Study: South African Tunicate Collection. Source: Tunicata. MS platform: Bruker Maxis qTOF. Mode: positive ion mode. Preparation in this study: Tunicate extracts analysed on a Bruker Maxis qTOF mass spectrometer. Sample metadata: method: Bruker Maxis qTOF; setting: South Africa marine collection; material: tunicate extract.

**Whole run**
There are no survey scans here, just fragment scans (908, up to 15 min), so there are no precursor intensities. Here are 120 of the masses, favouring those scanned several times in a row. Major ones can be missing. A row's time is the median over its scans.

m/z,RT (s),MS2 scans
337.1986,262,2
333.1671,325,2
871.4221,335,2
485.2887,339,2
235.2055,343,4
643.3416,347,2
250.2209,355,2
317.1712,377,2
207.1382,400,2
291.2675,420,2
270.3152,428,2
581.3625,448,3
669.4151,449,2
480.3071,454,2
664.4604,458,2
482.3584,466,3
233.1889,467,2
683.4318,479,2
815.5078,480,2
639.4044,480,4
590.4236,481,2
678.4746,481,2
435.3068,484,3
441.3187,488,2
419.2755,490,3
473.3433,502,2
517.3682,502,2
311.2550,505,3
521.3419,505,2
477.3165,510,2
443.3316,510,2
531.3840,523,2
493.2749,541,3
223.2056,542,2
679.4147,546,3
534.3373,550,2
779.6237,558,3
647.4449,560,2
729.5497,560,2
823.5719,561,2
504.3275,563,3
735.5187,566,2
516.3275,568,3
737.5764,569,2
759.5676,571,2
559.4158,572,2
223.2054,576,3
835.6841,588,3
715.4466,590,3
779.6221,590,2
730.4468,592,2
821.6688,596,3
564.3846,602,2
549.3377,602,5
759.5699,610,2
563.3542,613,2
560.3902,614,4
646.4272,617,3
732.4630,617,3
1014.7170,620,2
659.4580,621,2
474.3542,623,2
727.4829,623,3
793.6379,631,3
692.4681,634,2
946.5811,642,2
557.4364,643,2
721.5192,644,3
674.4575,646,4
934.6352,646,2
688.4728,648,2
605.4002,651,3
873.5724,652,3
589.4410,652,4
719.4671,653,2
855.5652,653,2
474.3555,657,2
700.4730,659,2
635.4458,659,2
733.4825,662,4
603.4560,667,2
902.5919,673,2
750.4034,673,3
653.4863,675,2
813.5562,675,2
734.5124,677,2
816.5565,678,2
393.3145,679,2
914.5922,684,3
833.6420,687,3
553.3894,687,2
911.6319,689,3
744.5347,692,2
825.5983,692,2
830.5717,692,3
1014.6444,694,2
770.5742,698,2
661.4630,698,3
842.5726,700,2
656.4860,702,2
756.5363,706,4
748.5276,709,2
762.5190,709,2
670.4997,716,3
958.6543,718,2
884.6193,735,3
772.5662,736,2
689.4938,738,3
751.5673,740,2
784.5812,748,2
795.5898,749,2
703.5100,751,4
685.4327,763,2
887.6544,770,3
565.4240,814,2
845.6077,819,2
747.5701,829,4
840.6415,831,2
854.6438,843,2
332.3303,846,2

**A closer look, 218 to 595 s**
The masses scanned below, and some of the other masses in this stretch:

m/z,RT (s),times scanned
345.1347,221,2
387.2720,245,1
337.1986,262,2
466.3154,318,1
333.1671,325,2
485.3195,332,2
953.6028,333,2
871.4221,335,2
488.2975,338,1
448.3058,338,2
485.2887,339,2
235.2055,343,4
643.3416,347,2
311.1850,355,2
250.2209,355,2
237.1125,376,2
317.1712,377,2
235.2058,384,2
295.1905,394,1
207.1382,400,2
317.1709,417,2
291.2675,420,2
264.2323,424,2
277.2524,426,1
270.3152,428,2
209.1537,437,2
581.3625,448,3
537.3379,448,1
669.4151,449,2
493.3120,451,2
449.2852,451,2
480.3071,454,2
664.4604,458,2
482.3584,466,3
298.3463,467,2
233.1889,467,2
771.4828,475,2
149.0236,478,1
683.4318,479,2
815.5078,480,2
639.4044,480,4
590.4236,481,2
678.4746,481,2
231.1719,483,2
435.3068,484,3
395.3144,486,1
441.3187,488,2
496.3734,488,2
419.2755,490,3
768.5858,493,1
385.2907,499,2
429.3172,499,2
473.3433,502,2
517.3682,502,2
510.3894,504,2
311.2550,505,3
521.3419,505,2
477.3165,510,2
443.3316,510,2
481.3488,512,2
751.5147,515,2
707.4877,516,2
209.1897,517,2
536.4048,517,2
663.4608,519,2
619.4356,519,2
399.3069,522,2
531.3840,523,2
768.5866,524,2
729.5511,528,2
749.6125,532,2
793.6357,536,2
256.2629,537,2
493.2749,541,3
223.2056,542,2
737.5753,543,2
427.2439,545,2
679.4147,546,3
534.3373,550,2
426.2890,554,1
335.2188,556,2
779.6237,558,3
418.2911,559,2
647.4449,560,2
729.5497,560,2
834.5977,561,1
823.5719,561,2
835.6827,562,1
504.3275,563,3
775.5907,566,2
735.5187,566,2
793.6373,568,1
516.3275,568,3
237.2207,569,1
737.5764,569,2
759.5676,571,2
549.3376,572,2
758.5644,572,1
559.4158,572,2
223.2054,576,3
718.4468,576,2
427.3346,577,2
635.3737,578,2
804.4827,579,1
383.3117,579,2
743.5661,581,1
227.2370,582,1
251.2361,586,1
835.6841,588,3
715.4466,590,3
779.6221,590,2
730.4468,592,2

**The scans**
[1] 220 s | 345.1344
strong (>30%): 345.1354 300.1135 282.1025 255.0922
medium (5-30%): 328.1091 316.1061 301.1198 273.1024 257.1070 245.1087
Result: C20H17N4O2+; most likely C20H16N4O2 as [M+H]+. No structure assigned. (p = 0.92).
Assigned peaks:
- 345.1354: precursor
- 328.1091: C20H14N3O2+
- 316.1061: C19H14N3O2+
- 300.1135: C19H14N3O+
- 282.1025: C19H12N3+
- 273.1024: C18H13N2O+
- 257.1070: C18H13N2+
- 255.0922: C18H11N2+
- 245.1087: C17H13N2+

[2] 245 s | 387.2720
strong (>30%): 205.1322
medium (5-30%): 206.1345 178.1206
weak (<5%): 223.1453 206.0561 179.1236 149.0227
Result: The ion is C20H36N4NaO2+. (p = 0.98).
Assigned peaks:
- 205.1322: C10H18N2NaO+
- 178.1206: C9H17NNaO+

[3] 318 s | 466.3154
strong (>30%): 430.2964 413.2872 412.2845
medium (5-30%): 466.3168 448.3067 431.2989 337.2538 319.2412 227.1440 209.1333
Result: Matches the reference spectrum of glycocholic acid. Formula C26H43NO6, ion [M+H]+, structure CC(CCC(O)=NCC(=O)O)C1CCC2C3C(O)CC4CC(O)CCC4(C)C3CC(O)C12C. Compound class: Lipids and lipid-like molecules / Steroids and steroid derivatives.
Assigned peaks:
- 466.3168: precursor
- 448.3067: C26H42NO5+
- 430.2964: C26H40NO4+
- 412.2845: C26H38NO3+
- 337.2538: C24H33O+
- 319.2412: C24H31+
- 227.1440: C16H19O+
- 209.1333: C16H17+

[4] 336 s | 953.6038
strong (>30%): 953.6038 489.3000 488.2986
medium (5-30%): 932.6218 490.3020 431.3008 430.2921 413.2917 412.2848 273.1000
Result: The ion is C52H86N2NaO12+. (p = 1.00). Likely class: Steroids and steroid derivatives.
Assigned peaks:
- 953.6038: precursor
- 430.2921: C24H41NNaO4+
- 273.1000: C16H14N2NaO+

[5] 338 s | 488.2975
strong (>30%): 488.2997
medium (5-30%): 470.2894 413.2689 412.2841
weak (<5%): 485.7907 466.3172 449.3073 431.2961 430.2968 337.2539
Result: Tentatively glycocholic acid, CC(CCC(=O)NCC(=O)O)C1CCC2C3C(O)CC4CC(O)CCC4(C)C3CC(O)C12C or a related isomer (C26H43NO6, [M+Na]+). (p = 0.58). Likely class: Steroids and steroid derivatives.
Assigned peaks:
- 488.2997: precursor
- 470.2894: C26H41NNaO5+
- 337.2539: C24H33O+

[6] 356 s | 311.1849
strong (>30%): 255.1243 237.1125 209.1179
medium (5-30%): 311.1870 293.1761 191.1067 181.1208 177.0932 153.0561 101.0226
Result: C17H27O5+; most likely C17H26O5 as [M+H]+. No structure assigned. (p = 0.78).
Assigned peaks:
- 311.1870: precursor
- 293.1761: C17H25O4+
- 255.1243: C13H19O5+
- 237.1125: C13H17O4+
- 209.1179: C12H17O3+
- 191.1067: C12H15O2+
- 153.0561: C8H9O3+
- 101.0226: C4H5O3+

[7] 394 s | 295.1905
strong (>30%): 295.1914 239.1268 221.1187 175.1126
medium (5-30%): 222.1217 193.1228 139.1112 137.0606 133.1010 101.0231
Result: C17H27O4+; most likely C17H26O4 as [M+H]+. No structure assigned. (p = 0.90).
Assigned peaks:
- 295.1914: precursor
- 239.1268: C13H19O4+
- 221.1187: C13H17O3+
- 193.1228: C12H17O2+
- 175.1126: C12H15O+
- 139.1112: C9H15O+
- 137.0606: C8H9O2+
- 133.1010: C10H13+
- 101.0231: C4H5O3+

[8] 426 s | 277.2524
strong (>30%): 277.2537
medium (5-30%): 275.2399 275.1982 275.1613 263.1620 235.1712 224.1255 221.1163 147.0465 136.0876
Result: Best ion formula, uncertain: C19H33O+.

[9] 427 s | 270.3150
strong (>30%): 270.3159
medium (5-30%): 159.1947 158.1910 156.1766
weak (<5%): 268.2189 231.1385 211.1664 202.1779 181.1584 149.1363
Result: The ion is C18H40N+. (p = 0.96). Likely class: Organonitrogen compounds.
Assigned peaks:
- 270.3159: precursor
- 158.1910: C10H24N+

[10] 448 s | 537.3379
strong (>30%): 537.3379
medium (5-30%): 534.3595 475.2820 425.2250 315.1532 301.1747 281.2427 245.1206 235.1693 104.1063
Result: Low-mass fragments fit 104.1063 C5H14NO+.

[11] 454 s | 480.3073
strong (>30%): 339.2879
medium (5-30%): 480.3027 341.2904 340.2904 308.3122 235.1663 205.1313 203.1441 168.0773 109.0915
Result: Level 3: LPE 18:1 | C23H46NO7P | [M+H]+.
Assigned peaks:
- 339.2879: C21H39O3+
- 203.1441: C14H19O+

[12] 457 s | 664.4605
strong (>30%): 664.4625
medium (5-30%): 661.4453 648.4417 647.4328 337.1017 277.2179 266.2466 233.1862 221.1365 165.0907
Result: Ion C33H63N5NaO7+; neutral C33H63N5O7, RDBE 5; structure open.
Assigned peaks:
- 664.4625: precursor
- 647.4328: C33H60N4NaO7+
- 277.2179: C18H29O2+
- 165.0907: C10H13O2+

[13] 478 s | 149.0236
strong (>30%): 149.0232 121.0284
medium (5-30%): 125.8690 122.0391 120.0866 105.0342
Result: The ion is C8H5O3+. (p = 0.99).
Assigned peaks:
- 149.0232: precursor
- 121.0284: C7H5O2+
- 105.0342: C7H5O+

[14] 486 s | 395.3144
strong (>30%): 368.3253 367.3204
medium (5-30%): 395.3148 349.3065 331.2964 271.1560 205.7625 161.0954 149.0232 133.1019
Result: Best ion formula, uncertain: C24H43O4+. A better scan would help confirm this. (p = 0.79).
Assigned peaks:
- 395.3148: precursor
- 367.3204: C23H43O3+
- 161.0954: C11H13O+
- 133.1019: C10H13+

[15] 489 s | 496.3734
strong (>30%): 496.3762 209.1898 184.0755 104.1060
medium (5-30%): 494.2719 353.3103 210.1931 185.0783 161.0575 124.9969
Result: Best ion formula, uncertain: C25H55NO6P+. A better scan would help confirm this.

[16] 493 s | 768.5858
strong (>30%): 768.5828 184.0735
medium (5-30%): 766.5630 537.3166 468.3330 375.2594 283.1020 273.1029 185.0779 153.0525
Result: Lipid: PC O-36:4 (C44H82NO7P, [M+H]+).
Assigned peaks:
- 768.5828: precursor
- 184.0735: C5H15NO4P+

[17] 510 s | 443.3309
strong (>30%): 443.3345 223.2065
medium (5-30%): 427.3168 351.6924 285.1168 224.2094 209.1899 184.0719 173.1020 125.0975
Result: Low-mass fragments fit 125.0975 C8H13O+.

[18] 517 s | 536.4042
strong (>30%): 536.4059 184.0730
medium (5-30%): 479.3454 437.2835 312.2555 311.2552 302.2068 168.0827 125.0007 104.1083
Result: Probably LPC O-20:1, C28H58NO6P, as [M+H]+. A better scan would help confirm this. (p = 0.70).
Assigned peaks:
- 536.4059: precursor
- 312.2555: C18H34NO3+
- 184.0730: C5H15NO4P+
- 125.0007: C2H6O4P+
- 104.1083: C5H14NO+

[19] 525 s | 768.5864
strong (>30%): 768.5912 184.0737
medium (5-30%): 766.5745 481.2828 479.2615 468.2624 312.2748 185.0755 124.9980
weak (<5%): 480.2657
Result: [M+H]+ of PC O-36:4, C44H82NO7P (rule-based lipid annotation).
Assigned peaks:
- 768.5912: precursor
- 184.0737: C5H15NO4P+

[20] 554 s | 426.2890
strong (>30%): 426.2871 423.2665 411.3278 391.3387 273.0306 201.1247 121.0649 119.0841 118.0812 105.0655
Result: Low-mass fragments fit 105.0655 C3H9N2O2+.

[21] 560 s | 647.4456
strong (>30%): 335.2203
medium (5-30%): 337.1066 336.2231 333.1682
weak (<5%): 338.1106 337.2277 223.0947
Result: The ion is C36H64NaO8+. (p = 0.98)

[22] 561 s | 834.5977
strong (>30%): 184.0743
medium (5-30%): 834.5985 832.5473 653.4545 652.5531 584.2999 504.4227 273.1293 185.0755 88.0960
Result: Lipid: PC 40:6 (C48H84NO8P, [M+H]+).
Assigned peaks:
- 834.5985: precursor
- 653.4545: C37H66O7P+
- 273.1293: C20H17O+
- 184.0743: C5H15NO4P+

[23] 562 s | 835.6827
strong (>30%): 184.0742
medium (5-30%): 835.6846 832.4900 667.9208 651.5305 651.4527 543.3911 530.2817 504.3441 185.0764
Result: The ion is C46H96N2O8P+. A better scan would help confirm this. (p = 0.92).
Assigned peaks:
- 835.6846: precursor
- 651.5305: C36H76O7P+
- 184.0742: C5H15NO4P+

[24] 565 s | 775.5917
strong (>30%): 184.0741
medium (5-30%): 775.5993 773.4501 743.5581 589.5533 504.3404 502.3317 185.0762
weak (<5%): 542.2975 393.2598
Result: Best ion formula, uncertain: C42H84N2O8P+. (p = 0.58).
Assigned peaks:
- 775.5993: precursor
- 502.3317: C26H49NO6P+
- 184.0741: C5H15NO4P+

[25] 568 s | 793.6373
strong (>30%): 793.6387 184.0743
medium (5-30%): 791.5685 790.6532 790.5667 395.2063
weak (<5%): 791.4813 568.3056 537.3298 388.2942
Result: C43H90N2O8P+; most likely C43H86NO8P as [M+NH4]+. No structure assigned. (p = 0.83).
Assigned peaks:
- 793.6387: precursor
- 184.0743: C5H15NO4P+

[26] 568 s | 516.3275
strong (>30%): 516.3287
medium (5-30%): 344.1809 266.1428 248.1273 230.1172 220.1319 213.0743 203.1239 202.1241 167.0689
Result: C28H47NNaO6+; most likely C28H47NO6 as [M+Na]+. No structure assigned. A better scan would help confirm this. (p = 0.76).
Assigned peaks:
- 516.3287: precursor
- 213.0743: C8H14NaO5+
- 202.1241: C13H16NO+
- 167.0689: C7H12NaO3+

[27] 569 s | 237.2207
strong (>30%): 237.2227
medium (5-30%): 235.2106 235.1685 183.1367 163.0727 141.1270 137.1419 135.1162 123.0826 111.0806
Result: The ion is C16H29O+. A better scan would help confirm this.

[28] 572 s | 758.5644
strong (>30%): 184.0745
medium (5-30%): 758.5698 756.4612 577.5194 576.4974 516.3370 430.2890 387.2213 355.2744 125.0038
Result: Probably PC 34:2, C42H80NO8P, as [M+H]+. (p = 0.75).
Assigned peaks:
- 758.5698: precursor
- 577.5194: C37H69O4+
- 576.4974: C36H66NO4+
- 184.0745: C5H15NO4P+

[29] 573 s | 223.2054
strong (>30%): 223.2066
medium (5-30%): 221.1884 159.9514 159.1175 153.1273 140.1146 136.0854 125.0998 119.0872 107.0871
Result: C15H27O+; most likely C15H26O as [M+H]+. No structure assigned.

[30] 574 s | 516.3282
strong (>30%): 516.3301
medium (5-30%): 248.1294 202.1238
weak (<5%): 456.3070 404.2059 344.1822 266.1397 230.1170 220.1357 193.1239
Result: C28H47NNaO6+; most likely C28H47NO6 as [M+Na]+. No structure assigned. A better scan would help confirm this. (p = 0.80).
Assigned peaks:
- 516.3301: precursor
- 456.3070: C26H43NNaO4+
- 404.2059: C20H31NNaO6+
- 344.1822: C18H27NNaO4+
- 266.1397: C14H20NO4+
- 248.1294: C14H18NO3+
- 202.1238: C13H16NO+
- 193.1239: C12H17O2+

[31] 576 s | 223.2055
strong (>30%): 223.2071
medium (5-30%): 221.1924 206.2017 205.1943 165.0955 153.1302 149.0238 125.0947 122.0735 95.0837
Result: The ion is C15H27O+.

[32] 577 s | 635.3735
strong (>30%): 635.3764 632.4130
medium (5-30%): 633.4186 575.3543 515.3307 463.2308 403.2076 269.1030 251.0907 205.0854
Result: C33H56NaO10+; most likely C33H56O10 as [M+Na]+. No structure assigned. (p = 0.78).
Assigned peaks:
- 635.3764: precursor
- 575.3543: C31H52NaO8+
- 463.2308: C23H36NaO8+
- 403.2076: C21H32NaO6+
- 269.1030: C13H17O6+

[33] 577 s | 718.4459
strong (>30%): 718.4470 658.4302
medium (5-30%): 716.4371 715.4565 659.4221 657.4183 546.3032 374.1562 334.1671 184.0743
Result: phosphatidylcholine; PC 32:8; C40H64NO8P; [M+H]+. Sum composition; the individual chains are not resolved.
Assigned peaks:
- 718.4470: precursor
- 374.1562: C27H20NO+
- 334.1671: C18H24NO5+
- 184.0743: C5H15NO4P+

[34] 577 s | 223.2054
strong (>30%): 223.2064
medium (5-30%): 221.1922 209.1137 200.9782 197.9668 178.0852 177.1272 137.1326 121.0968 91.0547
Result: C15H27O+; most likely C15H26O as [M+H]+. No structure assigned.

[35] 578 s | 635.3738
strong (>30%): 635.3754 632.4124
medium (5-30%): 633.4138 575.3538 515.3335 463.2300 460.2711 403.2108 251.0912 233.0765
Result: C33H56NaO10+; most likely C33H56O10 as [M+Na]+. No structure assigned. (p = 0.78).
Assigned peaks:
- 635.3754: precursor
- 575.3538: C31H52NaO8+
- 463.2300: C23H36NaO8+
- 403.2108: C21H32NaO6+

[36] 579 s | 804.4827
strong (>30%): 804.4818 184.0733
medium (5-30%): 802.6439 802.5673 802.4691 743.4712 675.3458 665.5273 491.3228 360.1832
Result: Best ion formula, uncertain: C44H71NO10P+. (p = 0.58).
Assigned peaks:
- 804.4818: precursor
- 360.1832: C20H26NO5+
- 184.0733: C5H15NO4P+

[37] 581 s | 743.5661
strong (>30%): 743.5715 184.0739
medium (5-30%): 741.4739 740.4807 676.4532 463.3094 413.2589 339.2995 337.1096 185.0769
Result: Tentatively the lipid SM 36:3;O3 (C41H79N2O7P, [M+H]+). A better scan would help confirm this. (p = 0.69).
Assigned peaks:
- 743.5715: precursor
- 413.2589: C21H38N2O4P+
- 339.2995: C20H39N2O2+
- 184.0739: C5H15NO4P+

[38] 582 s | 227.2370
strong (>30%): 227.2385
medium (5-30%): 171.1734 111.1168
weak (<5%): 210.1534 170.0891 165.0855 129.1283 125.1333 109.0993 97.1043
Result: C15H31O+; most likely C15H30O as [M+H]+. No structure assigned.

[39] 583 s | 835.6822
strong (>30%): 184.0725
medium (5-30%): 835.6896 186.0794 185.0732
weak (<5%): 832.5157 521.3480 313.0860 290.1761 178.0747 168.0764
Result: C46H96N2O8P+; most likely C46H95N2O8P as [M+H]+. No structure assigned. A better scan would help confirm this. (p = 0.74).
Assigned peaks:
- 835.6896: precursor
- 184.0725: C5H15NO4P+

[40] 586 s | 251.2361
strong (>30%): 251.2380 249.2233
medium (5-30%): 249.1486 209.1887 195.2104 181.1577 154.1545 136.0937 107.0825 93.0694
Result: C17H31O+; most likely C17H30O as [M+H]+. No structure assigned.

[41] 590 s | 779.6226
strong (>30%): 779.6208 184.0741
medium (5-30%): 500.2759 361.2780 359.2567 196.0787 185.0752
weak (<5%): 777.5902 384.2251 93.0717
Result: Tentatively the lipid PC 34:0 (C42H84NO8P, [M+NH4]+). (p = 0.58).
Assigned peaks:
- 779.6208: precursor
- 184.0741: C5H15NO4P+

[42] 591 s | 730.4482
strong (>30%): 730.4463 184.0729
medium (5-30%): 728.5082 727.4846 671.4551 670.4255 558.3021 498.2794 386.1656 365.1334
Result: Neutral losses: C2H4O2 to 670.4255.

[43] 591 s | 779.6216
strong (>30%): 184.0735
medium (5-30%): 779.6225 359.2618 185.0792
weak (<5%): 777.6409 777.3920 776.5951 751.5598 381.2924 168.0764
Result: Best ion formula, uncertain: C42H88N2O8P+. A better scan would help confirm this. (p = 0.70).
Assigned peaks:
- 779.6225: precursor
- 184.0735: C5H15NO4P+

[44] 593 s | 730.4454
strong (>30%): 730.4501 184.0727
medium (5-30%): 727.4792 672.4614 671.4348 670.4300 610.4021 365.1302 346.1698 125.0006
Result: Formula only (level 4): ion C41H65NO8P+; adduct uncertain.
Assigned peaks:
- 730.4501: precursor
- 610.4021: C37H57NO4P+
- 184.0727: C5H15NO4P+
- 125.0006: C2H6O4P+

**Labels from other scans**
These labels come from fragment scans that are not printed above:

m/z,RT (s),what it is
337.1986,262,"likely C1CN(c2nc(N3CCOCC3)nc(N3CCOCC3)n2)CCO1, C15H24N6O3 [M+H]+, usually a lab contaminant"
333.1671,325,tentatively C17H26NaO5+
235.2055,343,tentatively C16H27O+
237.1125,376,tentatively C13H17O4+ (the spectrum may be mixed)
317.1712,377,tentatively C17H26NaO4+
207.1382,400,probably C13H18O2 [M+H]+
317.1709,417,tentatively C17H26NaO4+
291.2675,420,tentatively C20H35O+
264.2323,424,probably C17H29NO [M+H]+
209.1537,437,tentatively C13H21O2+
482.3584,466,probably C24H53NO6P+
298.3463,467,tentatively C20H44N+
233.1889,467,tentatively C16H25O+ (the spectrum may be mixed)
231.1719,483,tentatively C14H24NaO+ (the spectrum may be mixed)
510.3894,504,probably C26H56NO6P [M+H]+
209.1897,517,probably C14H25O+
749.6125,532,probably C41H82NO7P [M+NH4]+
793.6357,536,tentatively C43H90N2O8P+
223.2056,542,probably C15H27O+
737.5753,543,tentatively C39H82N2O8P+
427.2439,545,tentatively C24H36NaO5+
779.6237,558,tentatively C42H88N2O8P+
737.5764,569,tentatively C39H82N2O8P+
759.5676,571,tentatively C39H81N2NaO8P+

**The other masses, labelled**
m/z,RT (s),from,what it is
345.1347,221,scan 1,probably C20H16N4O2 [M+H]+
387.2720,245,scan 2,C20H36N4NaO2+
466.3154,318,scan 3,"putatively glycocholic acid, C26H43NO6 [M+H]+"
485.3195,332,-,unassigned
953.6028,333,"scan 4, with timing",probably [2M+Na]+ of the molecule that gives 488.2975 (tentatively glycocholic acid or an isomer)
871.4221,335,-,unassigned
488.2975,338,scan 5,"tentatively glycocholic acid or an isomer, C26H43NO6 [M+Na]+"
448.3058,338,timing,probably [M+H-H2O]+ of the molecule that gives 488.2975 (tentatively glycocholic acid or an isomer)
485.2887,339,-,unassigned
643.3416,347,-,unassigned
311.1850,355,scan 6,probably C17H26O5 [M+H]+
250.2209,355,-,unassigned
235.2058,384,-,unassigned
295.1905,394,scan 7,probably C17H26O4 [M+H]+
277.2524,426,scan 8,tentatively C19H33O+
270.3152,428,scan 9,C18H40N+
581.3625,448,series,"probably a PEG-type polymer or detergent, one of a series 44.026 Da apart in neutral mass"
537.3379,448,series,"probably a PEG-type polymer or detergent, one of a series 44.026 Da apart in neutral mass"
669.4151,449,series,"probably a PEG-type polymer or detergent, one of a series 44.026 Da apart in neutral mass"
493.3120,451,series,"probably a PEG-type polymer or detergent, one of a series 44.026 Da apart in neutral mass"
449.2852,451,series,"probably a PEG-type polymer or detergent, one of a series 44.026 Da apart in neutral mass"
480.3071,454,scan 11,"LPE 18:1, C23H46NO7P [M+H]+"
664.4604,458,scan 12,C33H63N5NaO7+
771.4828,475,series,"probably a PEG-type polymer or detergent, one of a series 44.026 Da apart in neutral mass"
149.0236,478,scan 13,C8H5O3+
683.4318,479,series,"probably a PEG-type polymer or detergent, one of a series 44.026 Da apart in neutral mass"
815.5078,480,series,"probably a PEG-type polymer or detergent, one of a series 44.026 Da apart in neutral mass"
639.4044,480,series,"probably a PEG-type polymer or detergent, one of a series 44.026 Da apart in neutral mass"
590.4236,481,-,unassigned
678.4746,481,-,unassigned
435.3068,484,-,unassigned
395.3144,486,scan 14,tentatively C24H43O4+
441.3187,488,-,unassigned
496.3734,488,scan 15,tentatively C25H55NO6P+
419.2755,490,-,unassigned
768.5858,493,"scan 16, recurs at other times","PC O-36:4, C44H82NO7P [M+H]+ (perhaps background, or a peak's tail)"
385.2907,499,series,"probably a PEG-type polymer or detergent, one of a series 44.026 Da apart in neutral mass"
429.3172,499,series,"probably a PEG-type polymer or detergent, one of a series 44.026 Da apart in neutral mass"
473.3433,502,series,"probably a PEG-type polymer or detergent, one of a series 44.026 Da apart in neutral mass"
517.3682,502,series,"probably a PEG-type polymer or detergent, one of a series 44.026 Da apart in neutral mass"
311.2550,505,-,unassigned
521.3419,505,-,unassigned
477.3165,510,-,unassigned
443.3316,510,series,"probably a PEG-type polymer or detergent, one of a series 44.026 Da apart in neutral mass"
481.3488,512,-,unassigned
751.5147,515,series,"probably a PEG-type polymer or detergent, one of a series 44.026 Da apart in neutral mass"
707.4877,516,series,"probably a PEG-type polymer or detergent, one of a series 44.026 Da apart in neutral mass"
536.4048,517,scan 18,"likely LPC O-20:1, C28H58NO6P [M+H]+"
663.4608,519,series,"probably a PEG-type polymer or detergent, one of a series 44.026 Da apart in neutral mass"
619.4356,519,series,"probably a PEG-type polymer or detergent, one of a series 44.026 Da apart in neutral mass"
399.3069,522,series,"probably a PEG-type polymer or detergent, one of a series 44.026 Da apart in neutral mass"
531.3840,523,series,"probably a PEG-type polymer or detergent, one of a series 44.026 Da apart in neutral mass"
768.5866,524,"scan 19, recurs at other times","PC O-36:4, C44H82NO7P [M+H]+ (perhaps background, or a peak's tail)"
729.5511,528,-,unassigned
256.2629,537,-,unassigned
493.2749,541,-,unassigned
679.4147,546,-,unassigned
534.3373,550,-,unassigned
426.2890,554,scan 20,unassigned
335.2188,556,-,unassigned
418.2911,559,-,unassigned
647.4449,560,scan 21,C36H64NaO8+
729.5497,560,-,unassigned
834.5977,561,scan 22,"PC 40:6, C48H84NO8P [M+H]+"
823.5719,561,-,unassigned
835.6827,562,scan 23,probably C46H96N2O8P+
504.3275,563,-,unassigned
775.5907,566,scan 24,tentatively C42H84N2O8P+
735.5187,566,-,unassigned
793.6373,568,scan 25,probably C43H86NO8P [M+NH4]+
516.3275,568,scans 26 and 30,probably C28H47NO6 [M+Na]+
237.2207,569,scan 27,probably C16H29O+
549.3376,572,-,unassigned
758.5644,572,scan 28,"likely PC 34:2, C42H80NO8P [M+H]+"
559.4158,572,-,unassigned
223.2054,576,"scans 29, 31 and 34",probably C15H26O [M+H]+
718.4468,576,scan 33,"PC 32:8, C40H64NO8P [M+H]+"
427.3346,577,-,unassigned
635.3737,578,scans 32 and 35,probably C33H56O10 [M+Na]+
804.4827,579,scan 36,tentatively C44H71NO10P+
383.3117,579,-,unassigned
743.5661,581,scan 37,"tentatively SM 36:3;O3, C41H79N2O7P [M+H]+"
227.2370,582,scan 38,probably C15H30O [M+H]+
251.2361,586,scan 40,probably C17H30O [M+H]+
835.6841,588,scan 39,probably C46H95N2O8P [M+H]+
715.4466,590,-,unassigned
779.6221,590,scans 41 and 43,"tentatively PC 34:0, C42H84NO8P [M+NH4]+"
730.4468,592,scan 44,C41H65NO8P+

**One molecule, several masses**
- At 338 s, 3 masses probably come from one molecule, tentatively glycocholic acid or an isomer (C26H43NO6): 488.2975 [M+Na]+, 448.3058 [M+H-H2O]+ and 953.6028 [2M+Na]+.